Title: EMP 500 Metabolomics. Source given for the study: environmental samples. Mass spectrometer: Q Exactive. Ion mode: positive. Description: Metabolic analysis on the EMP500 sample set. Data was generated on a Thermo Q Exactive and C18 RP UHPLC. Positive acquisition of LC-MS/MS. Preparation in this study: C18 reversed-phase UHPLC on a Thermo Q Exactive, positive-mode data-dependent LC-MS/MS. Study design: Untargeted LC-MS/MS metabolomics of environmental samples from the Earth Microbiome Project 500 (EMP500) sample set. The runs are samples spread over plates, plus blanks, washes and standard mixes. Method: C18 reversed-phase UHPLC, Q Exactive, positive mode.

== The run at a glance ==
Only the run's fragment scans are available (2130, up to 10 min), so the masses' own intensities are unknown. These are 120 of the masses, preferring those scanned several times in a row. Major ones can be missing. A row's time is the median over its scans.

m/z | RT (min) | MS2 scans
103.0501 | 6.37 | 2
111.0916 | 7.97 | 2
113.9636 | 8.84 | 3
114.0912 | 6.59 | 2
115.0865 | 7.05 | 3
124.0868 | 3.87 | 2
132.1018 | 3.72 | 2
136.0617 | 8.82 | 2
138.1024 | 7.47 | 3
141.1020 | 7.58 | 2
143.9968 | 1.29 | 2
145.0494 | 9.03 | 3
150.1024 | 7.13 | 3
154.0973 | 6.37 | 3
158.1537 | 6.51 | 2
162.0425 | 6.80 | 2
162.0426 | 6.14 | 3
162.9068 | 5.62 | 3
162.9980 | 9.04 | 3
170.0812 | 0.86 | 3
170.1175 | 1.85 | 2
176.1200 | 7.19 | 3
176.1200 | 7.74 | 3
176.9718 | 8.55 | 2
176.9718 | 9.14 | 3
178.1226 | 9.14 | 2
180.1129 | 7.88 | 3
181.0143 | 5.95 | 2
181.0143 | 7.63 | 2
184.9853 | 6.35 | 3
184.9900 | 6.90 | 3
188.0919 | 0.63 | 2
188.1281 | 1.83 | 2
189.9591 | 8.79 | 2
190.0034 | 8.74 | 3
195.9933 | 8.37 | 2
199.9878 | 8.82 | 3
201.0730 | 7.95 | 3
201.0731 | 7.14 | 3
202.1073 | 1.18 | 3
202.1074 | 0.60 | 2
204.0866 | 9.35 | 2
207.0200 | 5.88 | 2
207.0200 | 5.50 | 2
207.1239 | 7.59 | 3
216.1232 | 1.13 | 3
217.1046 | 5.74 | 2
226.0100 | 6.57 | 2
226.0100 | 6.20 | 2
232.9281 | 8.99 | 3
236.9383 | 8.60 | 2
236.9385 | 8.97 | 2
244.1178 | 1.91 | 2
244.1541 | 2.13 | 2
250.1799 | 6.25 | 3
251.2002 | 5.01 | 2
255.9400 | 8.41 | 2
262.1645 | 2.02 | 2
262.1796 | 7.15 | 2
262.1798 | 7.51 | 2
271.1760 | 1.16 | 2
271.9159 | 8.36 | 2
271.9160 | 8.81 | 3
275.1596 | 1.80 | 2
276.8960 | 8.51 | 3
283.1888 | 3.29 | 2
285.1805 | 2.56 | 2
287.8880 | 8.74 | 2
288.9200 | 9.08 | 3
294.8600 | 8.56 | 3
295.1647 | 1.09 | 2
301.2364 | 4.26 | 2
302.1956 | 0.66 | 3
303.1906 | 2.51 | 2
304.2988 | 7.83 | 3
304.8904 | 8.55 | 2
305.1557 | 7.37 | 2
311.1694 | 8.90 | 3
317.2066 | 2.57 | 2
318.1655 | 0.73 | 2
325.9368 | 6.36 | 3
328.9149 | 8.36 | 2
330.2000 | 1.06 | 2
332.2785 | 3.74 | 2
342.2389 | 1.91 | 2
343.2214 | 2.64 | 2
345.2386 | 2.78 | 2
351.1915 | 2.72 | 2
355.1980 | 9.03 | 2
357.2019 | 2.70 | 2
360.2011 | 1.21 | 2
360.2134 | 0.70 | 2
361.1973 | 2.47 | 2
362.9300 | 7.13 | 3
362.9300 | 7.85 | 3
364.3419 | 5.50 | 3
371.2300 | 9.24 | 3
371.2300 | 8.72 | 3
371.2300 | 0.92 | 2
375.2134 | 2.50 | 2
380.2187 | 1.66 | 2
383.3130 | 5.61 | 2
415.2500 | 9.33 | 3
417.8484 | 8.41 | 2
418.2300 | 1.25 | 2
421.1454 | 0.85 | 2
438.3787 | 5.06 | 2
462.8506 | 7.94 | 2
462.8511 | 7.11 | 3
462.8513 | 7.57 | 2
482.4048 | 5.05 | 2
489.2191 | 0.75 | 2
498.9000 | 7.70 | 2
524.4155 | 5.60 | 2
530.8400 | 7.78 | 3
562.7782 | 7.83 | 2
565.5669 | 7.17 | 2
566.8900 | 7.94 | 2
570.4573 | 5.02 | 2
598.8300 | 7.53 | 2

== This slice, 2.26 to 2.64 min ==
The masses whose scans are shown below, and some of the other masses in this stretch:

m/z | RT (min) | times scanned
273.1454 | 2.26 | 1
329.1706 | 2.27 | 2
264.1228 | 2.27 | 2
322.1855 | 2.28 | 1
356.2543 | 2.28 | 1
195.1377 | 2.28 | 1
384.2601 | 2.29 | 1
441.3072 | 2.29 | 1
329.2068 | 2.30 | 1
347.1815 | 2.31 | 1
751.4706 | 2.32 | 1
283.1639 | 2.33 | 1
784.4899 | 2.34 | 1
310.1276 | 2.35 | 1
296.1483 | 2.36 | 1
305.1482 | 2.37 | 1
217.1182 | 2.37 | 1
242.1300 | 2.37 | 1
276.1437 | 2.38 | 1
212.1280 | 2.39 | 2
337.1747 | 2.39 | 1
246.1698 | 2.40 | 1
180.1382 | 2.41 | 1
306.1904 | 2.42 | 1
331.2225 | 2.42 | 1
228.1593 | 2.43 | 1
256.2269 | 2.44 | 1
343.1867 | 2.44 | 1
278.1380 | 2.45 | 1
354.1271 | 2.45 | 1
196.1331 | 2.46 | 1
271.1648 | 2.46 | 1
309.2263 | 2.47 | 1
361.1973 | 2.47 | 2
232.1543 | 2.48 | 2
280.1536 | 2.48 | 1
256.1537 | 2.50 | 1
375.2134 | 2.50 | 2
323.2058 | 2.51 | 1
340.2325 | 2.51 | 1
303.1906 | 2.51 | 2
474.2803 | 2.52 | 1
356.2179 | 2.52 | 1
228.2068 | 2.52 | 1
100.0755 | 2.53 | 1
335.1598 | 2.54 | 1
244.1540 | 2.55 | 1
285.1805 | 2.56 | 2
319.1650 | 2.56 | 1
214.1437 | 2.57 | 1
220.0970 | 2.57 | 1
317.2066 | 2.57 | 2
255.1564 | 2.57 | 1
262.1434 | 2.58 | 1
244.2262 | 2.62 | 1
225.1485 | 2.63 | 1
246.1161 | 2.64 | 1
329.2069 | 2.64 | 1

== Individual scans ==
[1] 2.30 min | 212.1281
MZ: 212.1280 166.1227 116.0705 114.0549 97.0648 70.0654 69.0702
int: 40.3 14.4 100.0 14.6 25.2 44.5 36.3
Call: Likely formula C11H17NO3 ([M+H]+, ion C11H18NO3+). Confidence 0.91. Likely class: Carboxylic acids and derivatives.
Fragment ions: 212.1280 C11H18NO3+ (precursor); 166.1227 C10H16NO+ (CH2O2 lost); 116.0705 C5H10NO2+ (C6H8O lost); 114.0549 C5H8NO2+ (C6H10O lost); 97.0648 C6H9O+; 70.0654 C4H8N+; 69.0702 C5H9+
Ranked candidates for C11H17NO3 [M+H]+: CCCC=CC(=O)N1CCCC1C(=O)O (in silico) 0.13; other 0.87

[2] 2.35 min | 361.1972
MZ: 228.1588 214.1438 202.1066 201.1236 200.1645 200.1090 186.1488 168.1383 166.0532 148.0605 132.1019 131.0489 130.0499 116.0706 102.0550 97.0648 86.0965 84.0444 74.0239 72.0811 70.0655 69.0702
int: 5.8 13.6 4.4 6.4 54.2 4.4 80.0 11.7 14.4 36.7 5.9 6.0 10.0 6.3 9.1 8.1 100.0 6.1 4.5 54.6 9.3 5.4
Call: Likely formula C16H28N2O7 ([M+H]+, ion C16H29N2O7+). Confidence 1.00.
Fragment ions: 228.1588 C12H22NO3+; 214.1438 C11H20NO3+; 202.1066 C9H16NO4+; 201.1236 C9H17N2O3+; 200.1645 C11H22NO2+; 186.1488 C10H20NO2+; 168.1383 C10H18NO+; 166.0532 C11H6N2+•; 148.0605 C5H10NO4+; 132.1019 C6H14NO2+; 131.0489 C9H7O+; 130.0499 C5H8NO3+; 116.0706 C5H10NO2+; 102.0550 C4H8NO2+; 97.0648 C6H9O+; 86.0965 C5H12N+; 84.0444 C4H6NO+; 74.0239 C2H4NO2+; 72.0811 C4H10N+; 70.0655 C4H8N+; 69.0702 C5H9+

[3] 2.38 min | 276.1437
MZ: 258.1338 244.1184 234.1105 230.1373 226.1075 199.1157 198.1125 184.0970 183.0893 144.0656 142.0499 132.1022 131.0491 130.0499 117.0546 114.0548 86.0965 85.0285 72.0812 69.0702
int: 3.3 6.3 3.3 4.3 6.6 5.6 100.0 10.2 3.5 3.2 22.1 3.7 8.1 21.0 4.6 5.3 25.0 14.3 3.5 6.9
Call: Likely formula C12H21NO6 ([M+H]+, ion C12H22NO6+). Confidence 0.97. Likely class: Carboxylic acids and derivatives.
Fragment ions: 244.1184 C11H18NO5+ (CH4O lost); 226.1075 C11H16NO4+; 198.1125 C10H16NO3+ (C2H6O3 lost); 184.0970 C9H14NO3+ (C3H8O3 lost); 142.0499 C6H8NO3+; 131.0491 C9H7O+; 130.0499 C5H8NO3+; 117.0546 C5H9O3+; 114.0548 C5H8NO2+; 86.0965 C5H12N+; 85.0285 C4H5O2+; 69.0702 C5H9+

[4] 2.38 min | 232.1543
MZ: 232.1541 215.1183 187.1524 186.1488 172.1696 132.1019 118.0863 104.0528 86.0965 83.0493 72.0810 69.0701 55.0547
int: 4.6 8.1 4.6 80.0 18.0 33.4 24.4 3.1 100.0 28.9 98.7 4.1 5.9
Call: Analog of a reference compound (CCCC(NC(=O)CC)C(=O)O); mass difference +58.0419, +C3H6O. So [M+H]+ of C11H21NO4. The formula is firmer than the structure.
Fragment ions: 232.1541 C11H22NO4+ (precursor); 186.1488 C10H20NO2+ (CH2O2 lost); 132.1019 C6H14NO2+; 118.0863 C5H12NO2+; 86.0965 C5H12N+; 72.0810 C4H10N+; 69.0701 C5H9+; 55.0547 C4H7+

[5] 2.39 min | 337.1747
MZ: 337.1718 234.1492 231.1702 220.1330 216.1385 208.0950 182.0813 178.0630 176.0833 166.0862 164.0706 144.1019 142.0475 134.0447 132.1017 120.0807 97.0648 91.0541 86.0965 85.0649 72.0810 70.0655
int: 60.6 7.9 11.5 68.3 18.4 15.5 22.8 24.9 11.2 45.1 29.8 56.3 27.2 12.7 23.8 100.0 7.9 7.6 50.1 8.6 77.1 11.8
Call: Fragments with one fitting formula: 120.0807 C8H10N+, 91.0541 C7H7+, 86.0965 C5H12N+, 85.0649 C5H9O+, 72.0810 C4H10N+, 70.0655 C4H8N+. Ranked ion formulas (unconfirmed): C17H25N2O5+, score 0.22.

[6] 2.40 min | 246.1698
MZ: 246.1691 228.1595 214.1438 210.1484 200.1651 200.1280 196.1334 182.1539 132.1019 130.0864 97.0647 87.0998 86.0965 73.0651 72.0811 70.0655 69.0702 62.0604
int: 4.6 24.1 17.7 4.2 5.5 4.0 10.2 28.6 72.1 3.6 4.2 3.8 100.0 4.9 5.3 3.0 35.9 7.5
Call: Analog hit: 3-hydroxypentanoyl leucine | CCC(O)CC(=O)NC(CC(C)C)C(=O)O | [M+H]+ | delta +14.0157 | +CH2. Ion C12H24NO4+, neutral C12H23NO4. Most simply one more CH2 (methylated form or homolog), position undetermined. Treat the relationship as a lead only.
Fragment ions: 246.1691 C12H24NO4+ (precursor); 228.1595 C12H22NO3+ (H2O lost); 214.1438 C11H20NO3+ (CH4O lost); 210.1484 C12H20NO2+ (2 H2O lost); 200.1651 C11H22NO2+ (CH2O2 lost); 196.1334 C11H18NO2+; 182.1539 C11H20NO+ (CH2O2 + H2O lost); 132.1019 C6H14NO2+; 130.0864 C6H12NO2+; 97.0647 C6H9O+; 86.0965 C5H12N+; 73.0651 C4H9O+; 69.0702 C5H9+

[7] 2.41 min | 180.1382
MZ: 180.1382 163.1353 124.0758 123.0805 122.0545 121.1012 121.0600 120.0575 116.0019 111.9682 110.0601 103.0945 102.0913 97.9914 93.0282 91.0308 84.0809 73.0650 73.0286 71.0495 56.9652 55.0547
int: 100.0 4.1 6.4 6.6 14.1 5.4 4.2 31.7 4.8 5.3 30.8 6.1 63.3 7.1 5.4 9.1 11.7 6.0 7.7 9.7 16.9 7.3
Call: Ion formula C11H18NO+; adduct and structure open. Confidence 0.97.
Fragment ions: 180.1382 C11H18NO+ (precursor); 124.0758 C7H10NO+ (C4H8 lost); 123.0805 C8H11O+ (C3H7N lost); 121.1012 C9H13+ (C2H5NO lost); 120.0575 C8H8O+•; 110.0601 C6H8NO+ (C5H10 lost); 102.0913 C5H12NO+ (C6H6 lost); 84.0809 C5H10N+ (C6H8O lost); 73.0650 C4H9O+; 71.0495 C4H7O+; 55.0547 C4H7+

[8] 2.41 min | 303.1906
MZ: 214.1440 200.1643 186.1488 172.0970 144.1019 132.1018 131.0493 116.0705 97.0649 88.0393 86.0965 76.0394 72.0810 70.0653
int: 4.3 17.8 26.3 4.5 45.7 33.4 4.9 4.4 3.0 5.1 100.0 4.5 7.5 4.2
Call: Tentative composition C14H27N2O5+. Another ion of the same compound would help confirm this. Confidence 0.61.
Fragment ions: 214.1440 C11H20NO3+ (C3H7NO2 lost); 200.1643 C11H22NO2+; 186.1488 C10H20NO2+; 172.0970 C8H14NO3+; 144.1019 C7H14NO2+; 132.1018 C6H14NO2+; 131.0493 C9H7O+; 116.0705 C5H10NO2+; 88.0393 C3H6NO2+; 86.0965 C5H12N+; 76.0394 C2H6NO2+; 72.0810 C4H10N+; 70.0653 C4H8N+

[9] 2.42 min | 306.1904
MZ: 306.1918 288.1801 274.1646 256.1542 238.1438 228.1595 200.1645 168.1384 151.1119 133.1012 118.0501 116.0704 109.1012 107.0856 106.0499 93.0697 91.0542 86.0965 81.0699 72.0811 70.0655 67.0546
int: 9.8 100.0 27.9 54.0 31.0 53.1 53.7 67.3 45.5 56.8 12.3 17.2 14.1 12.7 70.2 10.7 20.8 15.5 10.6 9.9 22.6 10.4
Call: Likely formula C14H27NO6 ([M+H]+, ion C14H28NO6+). Confidence 0.78.
Fragment ions: 306.1918 C14H28NO6+ (precursor); 288.1801 C14H26NO5+ (H2O lost); 274.1646 C13H24NO5+ (CH4O lost); 256.1542 C13H22NO4+; 238.1438 C13H20NO3+; 228.1595 C12H22NO3+ (C2H6O3 lost); 200.1645 C11H22NO2+; 168.1384 C10H18NO+; 151.1119 C10H15O+; 133.1012 C10H13+; 118.0501 C4H8NO3+; 116.0704 C5H10NO2+; 109.1012 C8H13+; 107.0856 C8H11+; 106.0499 C3H8NO3+; 93.0697 C7H9+; 91.0542 C7H7+; 86.0965 C5H12N+; 81.0699 C6H9+; 72.0811 C4H10N+; 70.0655 C4H8N+; 67.0546 C5H7+

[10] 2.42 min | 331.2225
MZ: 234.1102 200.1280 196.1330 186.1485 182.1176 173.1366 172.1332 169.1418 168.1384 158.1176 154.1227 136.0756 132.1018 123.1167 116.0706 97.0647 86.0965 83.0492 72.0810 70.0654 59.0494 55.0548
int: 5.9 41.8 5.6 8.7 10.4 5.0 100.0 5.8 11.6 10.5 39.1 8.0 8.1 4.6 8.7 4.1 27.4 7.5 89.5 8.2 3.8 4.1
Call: Likely formula C16H30N2O5 ([M+H]+, ion C16H31N2O5+). Confidence 0.98. Likely class: Carboxylic acids and derivatives.
Fragment ions: 200.1280 C10H18NO3+; 196.1330 C11H18NO2+; 186.1485 C10H20NO2+; 182.1176 C10H16NO2+; 172.1332 C9H18NO2+; 168.1384 C10H18NO+; 158.1176 C8H16NO2+; 154.1227 C9H16NO+; 136.0756 C8H10NO+; 132.1018 C6H14NO2+; 123.1167 C9H15+; 116.0706 C5H10NO2+; 97.0647 C6H9O+; 86.0965 C5H12N+; 83.0492 C5H7O+; 72.0810 C4H10N+; 70.0654 C4H8N+; 55.0548 C4H7+

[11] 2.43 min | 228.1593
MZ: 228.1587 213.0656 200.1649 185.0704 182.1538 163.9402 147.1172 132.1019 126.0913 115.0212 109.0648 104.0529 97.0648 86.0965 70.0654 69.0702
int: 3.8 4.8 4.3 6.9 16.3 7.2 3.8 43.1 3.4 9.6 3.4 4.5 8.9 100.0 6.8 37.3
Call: Appears at about the same time as scan 6, and the two masses fit one molecule, C12H23NO4, as [M+H]+ there and [M+H-H2O]+ here. The ion is then C12H22NO3+.
Fragment ions: 228.1587 C12H22NO3+ (precursor); 182.1538 C11H20NO+ (CH2O2 lost); 132.1019 C6H14NO2+ (C6H8O lost); 126.0913 C7H12NO+; 97.0648 C6H9O+; 86.0965 C5H12N+; 69.0702 C5H9+

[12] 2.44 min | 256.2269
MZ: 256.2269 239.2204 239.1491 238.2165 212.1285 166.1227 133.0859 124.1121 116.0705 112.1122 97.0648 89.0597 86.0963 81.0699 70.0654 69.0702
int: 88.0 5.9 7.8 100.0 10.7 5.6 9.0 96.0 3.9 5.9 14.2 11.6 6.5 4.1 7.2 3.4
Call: Ion formula C15H30NO2+; adduct and structure open. Confidence 0.99.
Fragment ions: 256.2269 C15H30NO2+ (precursor); 238.2165 C15H28NO+ (H2O lost); 124.1121 C8H14N+; 112.1122 C7H14N+; 97.0648 C6H9O+; 86.0963 C5H12N+; 81.0699 C6H9+; 70.0654 C4H8N+

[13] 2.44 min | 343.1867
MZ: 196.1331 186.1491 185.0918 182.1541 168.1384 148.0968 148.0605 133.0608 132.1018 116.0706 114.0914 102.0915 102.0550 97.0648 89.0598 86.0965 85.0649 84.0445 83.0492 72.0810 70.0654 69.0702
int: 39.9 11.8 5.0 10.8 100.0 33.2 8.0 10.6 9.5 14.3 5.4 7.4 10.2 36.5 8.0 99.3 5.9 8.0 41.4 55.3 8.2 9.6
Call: Elutes with scan 2, and together they fit one molecule, C16H28N2O7, as [M+H]+ there and [M+H-H2O]+ here. That would make the ion C16H27N2O6+.
Fragment ions: 196.1331 C11H18NO2+; 186.1491 C10H20NO2+; 185.0918 C8H13N2O3+; 182.1541 C11H20NO+; 168.1384 C10H18NO+; 148.0968 C6H14NO3+; 148.0605 C5H10NO4+; 133.0608 C4H9N2O3+; 132.1018 C6H14NO2+; 116.0706 C5H10NO2+; 114.0914 C6H12NO+; 102.0915 C5H12NO+; 102.0550 C4H8NO2+; 97.0648 C6H9O+; 89.0598 C4H9O2+; 86.0965 C5H12N+; 85.0649 C5H9O+; 84.0445 C4H6NO+; 83.0492 C5H7O+; 72.0810 C4H10N+; 70.0654 C4H8N+; 69.0702 C5H9+

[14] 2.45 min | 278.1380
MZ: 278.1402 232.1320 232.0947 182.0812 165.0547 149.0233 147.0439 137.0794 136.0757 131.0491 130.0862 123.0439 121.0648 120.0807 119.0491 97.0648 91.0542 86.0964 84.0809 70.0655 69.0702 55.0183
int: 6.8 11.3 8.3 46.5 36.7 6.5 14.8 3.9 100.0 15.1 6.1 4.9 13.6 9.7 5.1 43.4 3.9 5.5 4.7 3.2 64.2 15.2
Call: Likely formula C15H19NO4 ([M+H]+, ion C15H20NO4+). Confidence 0.98. Likely class: Carboxylic acids and derivatives.
Fragment ions: 278.1402 C15H20NO4+ (precursor); 232.1320 C14H18NO2+ (CH2O2 lost); 182.0812 C9H12NO3+ (C6H8O lost); 165.0547 C9H9O3+; 149.0233 C8H5O3+; 147.0439 C9H7O2+; 136.0757 C8H10NO+; 131.0491 C9H7O+; 130.0862 C6H12NO2+; 123.0439 C7H7O2+; 121.0648 C8H9O+; 120.0807 C8H10N+; 119.0491 C8H7O+; 97.0648 C6H9O+; 86.0964 C5H12N+; 84.0809 C5H10N+; 69.0702 C5H9+; 55.0183 C3H3O+
Ranked candidates for C15H19NO4 [M+H]+: CCCC=CC(=O)NC(Cc1ccc(O)cc1)C(=O)O (in silico) 0.10; other 0.90

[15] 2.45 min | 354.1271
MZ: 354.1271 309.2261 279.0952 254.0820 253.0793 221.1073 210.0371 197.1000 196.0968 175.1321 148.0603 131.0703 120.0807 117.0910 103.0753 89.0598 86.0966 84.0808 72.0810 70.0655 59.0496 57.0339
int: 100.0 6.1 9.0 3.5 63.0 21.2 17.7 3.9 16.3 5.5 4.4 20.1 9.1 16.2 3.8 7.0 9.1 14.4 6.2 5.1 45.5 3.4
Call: Likely formula C19H19N3O2S ([M+H]+, ion C19H20N3O2S+). Confidence 0.89. Likely class: Benzothiazepines.
Fragment ions: 354.1271 C19H20N3O2S+ (precursor); 279.0952 C17H15N2S+ (C2H5NO2 lost); 253.0793 C15H13N2S+; 221.1073 C15H13N2+; 210.0371 C13H8NS+; 120.0807 C8H10N+; 117.0910 C6H13O2+; 103.0753 C5H11O2+; 86.0966 C5H12N+; 84.0808 C5H10N+; 72.0810 C4H10N+; 70.0655 C4H8N+; 59.0496 C3H7O+; 57.0339 C3H5O+
Ranked candidates for C19H19N3O2S [M+H]+: O=C(O)CN1CCN(C2=Nc3ccccc3Sc3ccccc32)CC1 (in silico) 0.22; other 0.78

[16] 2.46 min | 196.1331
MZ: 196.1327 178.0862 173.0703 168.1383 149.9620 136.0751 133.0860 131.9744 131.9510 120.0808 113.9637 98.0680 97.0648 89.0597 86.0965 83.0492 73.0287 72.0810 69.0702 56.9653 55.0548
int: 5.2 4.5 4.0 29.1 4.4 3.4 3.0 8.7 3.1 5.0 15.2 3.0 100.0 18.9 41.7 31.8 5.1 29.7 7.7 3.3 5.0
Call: Ion formula C11H18NO2+; adduct and structure open. Confidence 0.99.
Fragment ions: 196.1327 C11H18NO2+ (precursor); 168.1383 C10H18NO+ (CO lost); 120.0808 C8H10N+ (C3H8O2 lost); 97.0648 C6H9O+ (C5H9NO lost); 86.0965 C5H12N+; 83.0492 C5H7O+; 73.0287 C3H5O2+; 72.0810 C4H10N+; 69.0702 C5H9+; 55.0548 C4H7+

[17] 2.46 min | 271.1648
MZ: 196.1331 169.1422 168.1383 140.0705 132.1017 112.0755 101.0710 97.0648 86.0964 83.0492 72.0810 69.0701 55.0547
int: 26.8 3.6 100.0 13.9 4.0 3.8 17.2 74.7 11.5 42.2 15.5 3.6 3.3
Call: Likely formula C13H22N2O4 ([M+H]+, ion C13H23N2O4+). Confidence 0.99. Likely class: Carboxylic acids and derivatives.
Fragment ions: 196.1331 C11H18NO2+ (C2H5NO2 lost); 168.1383 C10H18NO+; 140.0705 C7H10NO2+; 132.1017 C6H14NO2+; 101.0710 C4H9N2O+; 97.0648 C6H9O+; 86.0964 C5H12N+; 83.0492 C5H7O+; 72.0810 C4H10N+
Ranked candidates for C13H22N2O4 [M+H]+: CCCC=CC(=O)NC(C(=O)NCC(=O)O)C(C)C (in silico) 0.09; CCCC=CC(=O)NCC(=O)NC(C(=O)O)C(C)C (in silico) 0.04; other 0.87

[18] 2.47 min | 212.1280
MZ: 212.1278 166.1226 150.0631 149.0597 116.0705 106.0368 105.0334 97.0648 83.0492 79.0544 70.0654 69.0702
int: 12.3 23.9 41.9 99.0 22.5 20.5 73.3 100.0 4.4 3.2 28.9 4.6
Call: Likely formula C11H17NO3 ([M+H]+, ion C11H18NO3+). Confidence 0.94. Likely class: Carboxylic acids and derivatives.
Fragment ions: 212.1278 C11H18NO3+ (precursor); 166.1226 C10H16NO+ (CH2O2 lost); 149.0597 C9H9O2+; 116.0705 C5H10NO2+ (C6H8O lost); 105.0334 C7H5O+; 97.0648 C6H9O+; 83.0492 C5H7O+; 70.0654 C4H8N+; 69.0702 C5H9+

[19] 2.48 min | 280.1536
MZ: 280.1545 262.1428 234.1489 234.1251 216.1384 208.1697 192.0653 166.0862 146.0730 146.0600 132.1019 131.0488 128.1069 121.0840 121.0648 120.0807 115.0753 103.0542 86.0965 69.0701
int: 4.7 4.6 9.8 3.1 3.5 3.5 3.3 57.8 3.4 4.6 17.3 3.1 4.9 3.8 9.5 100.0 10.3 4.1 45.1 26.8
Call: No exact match. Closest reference: a known compound, CCCC=CC(=O)NC(Cc1ccccc1)C(=O)O ([M+H]+ 262.1438), shifted by +18.0106 (+H2O). That gives C15H22NO4+. The scaffold is a hypothesis.
Fragment ions: 280.1545 C15H22NO4+ (precursor); 262.1428 C15H20NO3+ (H2O lost); 234.1489 C14H20NO2+ (CH2O2 lost); 216.1384 C14H18NO+ (CH2O2 + H2O lost); 166.0862 C9H12NO2+; 146.0600 C9H8NO+; 131.0488 C9H7O+; 121.0648 C8H9O+; 120.0807 C8H10N+; 115.0753 C6H11O2+; 103.0542 C8H7+; 86.0965 C5H12N+; 69.0701 C5H9+

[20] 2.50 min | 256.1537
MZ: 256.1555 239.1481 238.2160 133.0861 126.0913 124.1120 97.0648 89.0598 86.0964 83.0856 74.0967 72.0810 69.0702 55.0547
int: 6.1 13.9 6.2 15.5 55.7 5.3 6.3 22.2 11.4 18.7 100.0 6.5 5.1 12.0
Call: Tentative composition C13H22NO4+. Confidence 0.88.
Fragment ions: 256.1555 C13H22NO4+ (precursor); 133.0861 C6H13O3+; 126.0913 C7H12NO+; 124.1120 C8H14N+; 97.0648 C6H9O+; 89.0598 C4H9O2+; 86.0964 C5H12N+; 83.0856 C6H11+; 74.0967 C4H12N+; 72.0810 C4H10N+; 69.0702 C5H9+; 55.0547 C4H7+

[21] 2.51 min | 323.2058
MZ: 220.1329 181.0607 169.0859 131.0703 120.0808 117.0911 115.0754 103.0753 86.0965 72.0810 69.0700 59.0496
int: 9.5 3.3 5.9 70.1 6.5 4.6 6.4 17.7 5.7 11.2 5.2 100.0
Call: Likely formula C15H30O7 ([M+H]+, ion C15H31O7+). Confidence 0.93. Likely class: Organooxygen compounds.
Fragment ions: 169.0859 C9H13O3+; 131.0703 C6H11O3+; 117.0911 C6H13O2+; 115.0754 C6H11O2+; 103.0753 C5H11O2+; 69.0700 C5H9+; 59.0496 C3H7O+

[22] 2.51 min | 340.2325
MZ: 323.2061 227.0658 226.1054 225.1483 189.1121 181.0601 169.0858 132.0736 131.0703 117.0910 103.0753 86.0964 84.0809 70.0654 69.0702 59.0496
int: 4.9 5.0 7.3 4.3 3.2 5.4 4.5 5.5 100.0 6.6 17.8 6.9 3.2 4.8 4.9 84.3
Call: Elutes with scan 21, and the two masses fit one molecule, C15H30O7, as [M+H]+ there and [M+NH4]+ here. The ion is then C15H34NO7+.
Fragment ions: 323.2061 C15H31O7+ (NH3 lost); 225.1483 C13H21O3+; 169.0858 C9H13O3+; 131.0703 C6H11O3+; 117.0910 C6H13O2+; 103.0753 C5H11O2+; 69.0702 C5H9+; 59.0496 C3H7O+
Ranked candidates for C15H30O7 [M+NH4]+: CC(O)COC(C)COC(C)COC(C)COC(C)C(=O)O (in silico) 0.17; other 0.83

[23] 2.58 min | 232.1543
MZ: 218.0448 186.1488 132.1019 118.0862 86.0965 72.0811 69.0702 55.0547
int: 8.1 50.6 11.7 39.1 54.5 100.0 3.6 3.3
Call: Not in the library, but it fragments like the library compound (CCCC(NC(=O)CC)C(=O)O) offset by +58.0419 = +C3H6O. Ion C11H22NO4+, neutral C11H21NO4. The link is tentative.
Fragment ions: 186.1488 C10H20NO2+ (CH2O2 lost); 132.1019 C6H14NO2+; 118.0862 C5H12NO2+; 86.0965 C5H12N+; 72.0811 C4H10N+; 69.0702 C5H9+; 55.0547 C4H7+

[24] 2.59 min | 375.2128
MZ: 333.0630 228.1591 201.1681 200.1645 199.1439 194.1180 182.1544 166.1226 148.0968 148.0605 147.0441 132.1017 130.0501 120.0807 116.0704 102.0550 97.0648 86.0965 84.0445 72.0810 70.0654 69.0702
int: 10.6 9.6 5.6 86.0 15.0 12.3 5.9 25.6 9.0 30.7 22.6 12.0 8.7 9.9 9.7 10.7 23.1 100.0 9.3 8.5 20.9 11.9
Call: Tentative composition C17H31N2O7+. Confidence 0.59.
Fragment ions: 228.1591 C12H22NO3+; 200.1645 C11H22NO2+; 199.1439 C10H19N2O2+; 194.1180 C11H16NO2+; 182.1544 C11H20NO+; 166.1226 C10H16NO+; 148.0968 C6H14NO3+; 148.0605 C5H10NO4+; 147.0441 C9H7O2+; 132.1017 C6H14NO2+; 130.0501 C5H8NO3+; 120.0807 C8H10N+; 116.0704 C5H10NO2+; 102.0550 C4H8NO2+; 97.0648 C6H9O+; 86.0965 C5H12N+; 84.0445 C4H6NO+; 72.0810 C4H10N+; 70.0654 C4H8N+; 69.0702 C5H9+

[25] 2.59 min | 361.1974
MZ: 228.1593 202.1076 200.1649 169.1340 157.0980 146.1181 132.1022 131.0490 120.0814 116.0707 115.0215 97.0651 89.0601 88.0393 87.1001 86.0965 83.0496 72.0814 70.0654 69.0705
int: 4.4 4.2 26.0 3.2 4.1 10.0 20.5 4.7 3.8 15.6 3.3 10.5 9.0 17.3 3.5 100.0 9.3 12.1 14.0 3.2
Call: Tentative composition C16H29N2O7+. Another ion of the same compound would help confirm this. Confidence 0.83.
Fragment ions: 228.1593 C12H22NO3+; 202.1076 C9H16NO4+; 200.1649 C11H22NO2+; 157.0980 C7H13N2O2+; 146.1181 C7H16NO2+; 132.1022 C6H14NO2+; 131.0490 C9H7O+; 116.0707 C5H10NO2+; 97.0651 C6H9O+; 89.0601 C4H9O2+; 88.0393 C3H6NO2+; 86.0965 C5H12N+; 83.0496 C5H7O+; 72.0814 C4H10N+; 70.0654 C4H8N+

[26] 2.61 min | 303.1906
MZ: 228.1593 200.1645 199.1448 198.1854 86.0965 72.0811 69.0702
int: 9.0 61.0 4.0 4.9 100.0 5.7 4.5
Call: Fragments with one fitting formula: 86.0965 C5H12N+, 72.0811 C4H10N+. Ranked ion formulas (unconfirmed): C14H27N2O5+, score 0.38.

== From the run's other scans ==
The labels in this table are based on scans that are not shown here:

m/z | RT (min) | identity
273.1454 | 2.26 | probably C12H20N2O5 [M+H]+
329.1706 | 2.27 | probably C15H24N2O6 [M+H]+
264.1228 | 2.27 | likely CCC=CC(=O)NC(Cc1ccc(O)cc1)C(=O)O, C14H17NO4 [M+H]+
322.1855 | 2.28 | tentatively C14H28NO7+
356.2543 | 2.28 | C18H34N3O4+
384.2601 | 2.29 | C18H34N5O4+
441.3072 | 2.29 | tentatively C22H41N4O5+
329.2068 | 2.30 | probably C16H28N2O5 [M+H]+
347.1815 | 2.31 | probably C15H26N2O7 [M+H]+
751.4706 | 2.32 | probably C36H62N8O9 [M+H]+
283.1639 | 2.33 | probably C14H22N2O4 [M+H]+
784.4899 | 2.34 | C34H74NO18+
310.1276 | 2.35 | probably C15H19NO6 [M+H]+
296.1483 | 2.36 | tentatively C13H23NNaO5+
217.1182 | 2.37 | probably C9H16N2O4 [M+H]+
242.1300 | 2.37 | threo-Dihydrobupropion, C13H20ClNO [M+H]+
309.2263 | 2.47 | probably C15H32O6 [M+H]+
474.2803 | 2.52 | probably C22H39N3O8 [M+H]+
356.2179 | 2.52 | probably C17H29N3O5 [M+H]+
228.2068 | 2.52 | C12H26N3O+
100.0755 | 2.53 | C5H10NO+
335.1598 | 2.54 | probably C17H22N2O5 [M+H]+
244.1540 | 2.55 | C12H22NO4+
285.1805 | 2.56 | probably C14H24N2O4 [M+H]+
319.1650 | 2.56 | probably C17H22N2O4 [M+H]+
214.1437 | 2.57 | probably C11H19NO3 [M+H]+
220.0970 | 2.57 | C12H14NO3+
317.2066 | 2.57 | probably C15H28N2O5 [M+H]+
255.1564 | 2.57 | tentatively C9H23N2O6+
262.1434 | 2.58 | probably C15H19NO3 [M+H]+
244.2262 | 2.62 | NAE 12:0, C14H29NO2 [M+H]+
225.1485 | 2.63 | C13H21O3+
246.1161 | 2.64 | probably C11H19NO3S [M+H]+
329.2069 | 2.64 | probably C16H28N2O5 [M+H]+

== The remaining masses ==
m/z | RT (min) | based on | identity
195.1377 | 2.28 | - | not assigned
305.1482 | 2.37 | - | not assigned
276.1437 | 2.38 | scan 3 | probably C12H21NO6 [M+H]+
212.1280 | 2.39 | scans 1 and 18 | probably C11H17NO3 [M+H]+
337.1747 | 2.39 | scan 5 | not assigned
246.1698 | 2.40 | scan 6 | probably C12H23NO4 [M+H]+
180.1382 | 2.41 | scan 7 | C11H18NO+
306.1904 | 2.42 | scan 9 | probably C14H27NO6 [M+H]+
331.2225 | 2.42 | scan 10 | probably C16H30N2O5 [M+H]+
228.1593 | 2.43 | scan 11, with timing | probably [M+H-H2O]+ of the molecule that gives 246.1698 (C12H23NO4)
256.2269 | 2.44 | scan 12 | C15H30NO2+
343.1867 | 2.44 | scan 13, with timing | probably [M+H-H2O]+ of the molecule that gives 361.1973 (C16H28N2O7)
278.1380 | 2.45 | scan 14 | probably C15H19NO4 [M+H]+
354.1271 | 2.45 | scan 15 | probably C19H19N3O2S [M+H]+
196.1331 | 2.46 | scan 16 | C11H18NO2+
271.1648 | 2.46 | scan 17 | probably C13H22N2O4 [M+H]+
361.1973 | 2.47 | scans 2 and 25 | probably C16H28N2O7 [M+H]+
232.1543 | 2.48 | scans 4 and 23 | probably C11H21NO4 [M+H]+
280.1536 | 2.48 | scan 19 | C15H22NO4+
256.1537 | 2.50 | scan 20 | tentatively C13H22NO4+
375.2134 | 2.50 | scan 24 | tentatively C17H31N2O7+
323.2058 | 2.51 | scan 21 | probably C15H30O7 [M+H]+
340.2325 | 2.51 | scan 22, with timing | probably [M+NH4]+ of the molecule that gives 323.2058 (C15H30O7)
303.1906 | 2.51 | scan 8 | tentatively C14H27N2O5+

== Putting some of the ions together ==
- At 2.40 min, 2 masses probably come from one molecule, C12H23NO4: 246.1698 [M+H]+ and 228.1593 [M+H-H2O]+.
- At 2.47 min, 2 masses probably come from one molecule, C16H28N2O7: 361.1973 [M+H]+ and 343.1867 [M+H-H2O]+.
- At 2.51 min, 2 masses probably come from one molecule, C15H30O7: 323.2058 [M+H]+ and 340.2325 [M+NH4]+.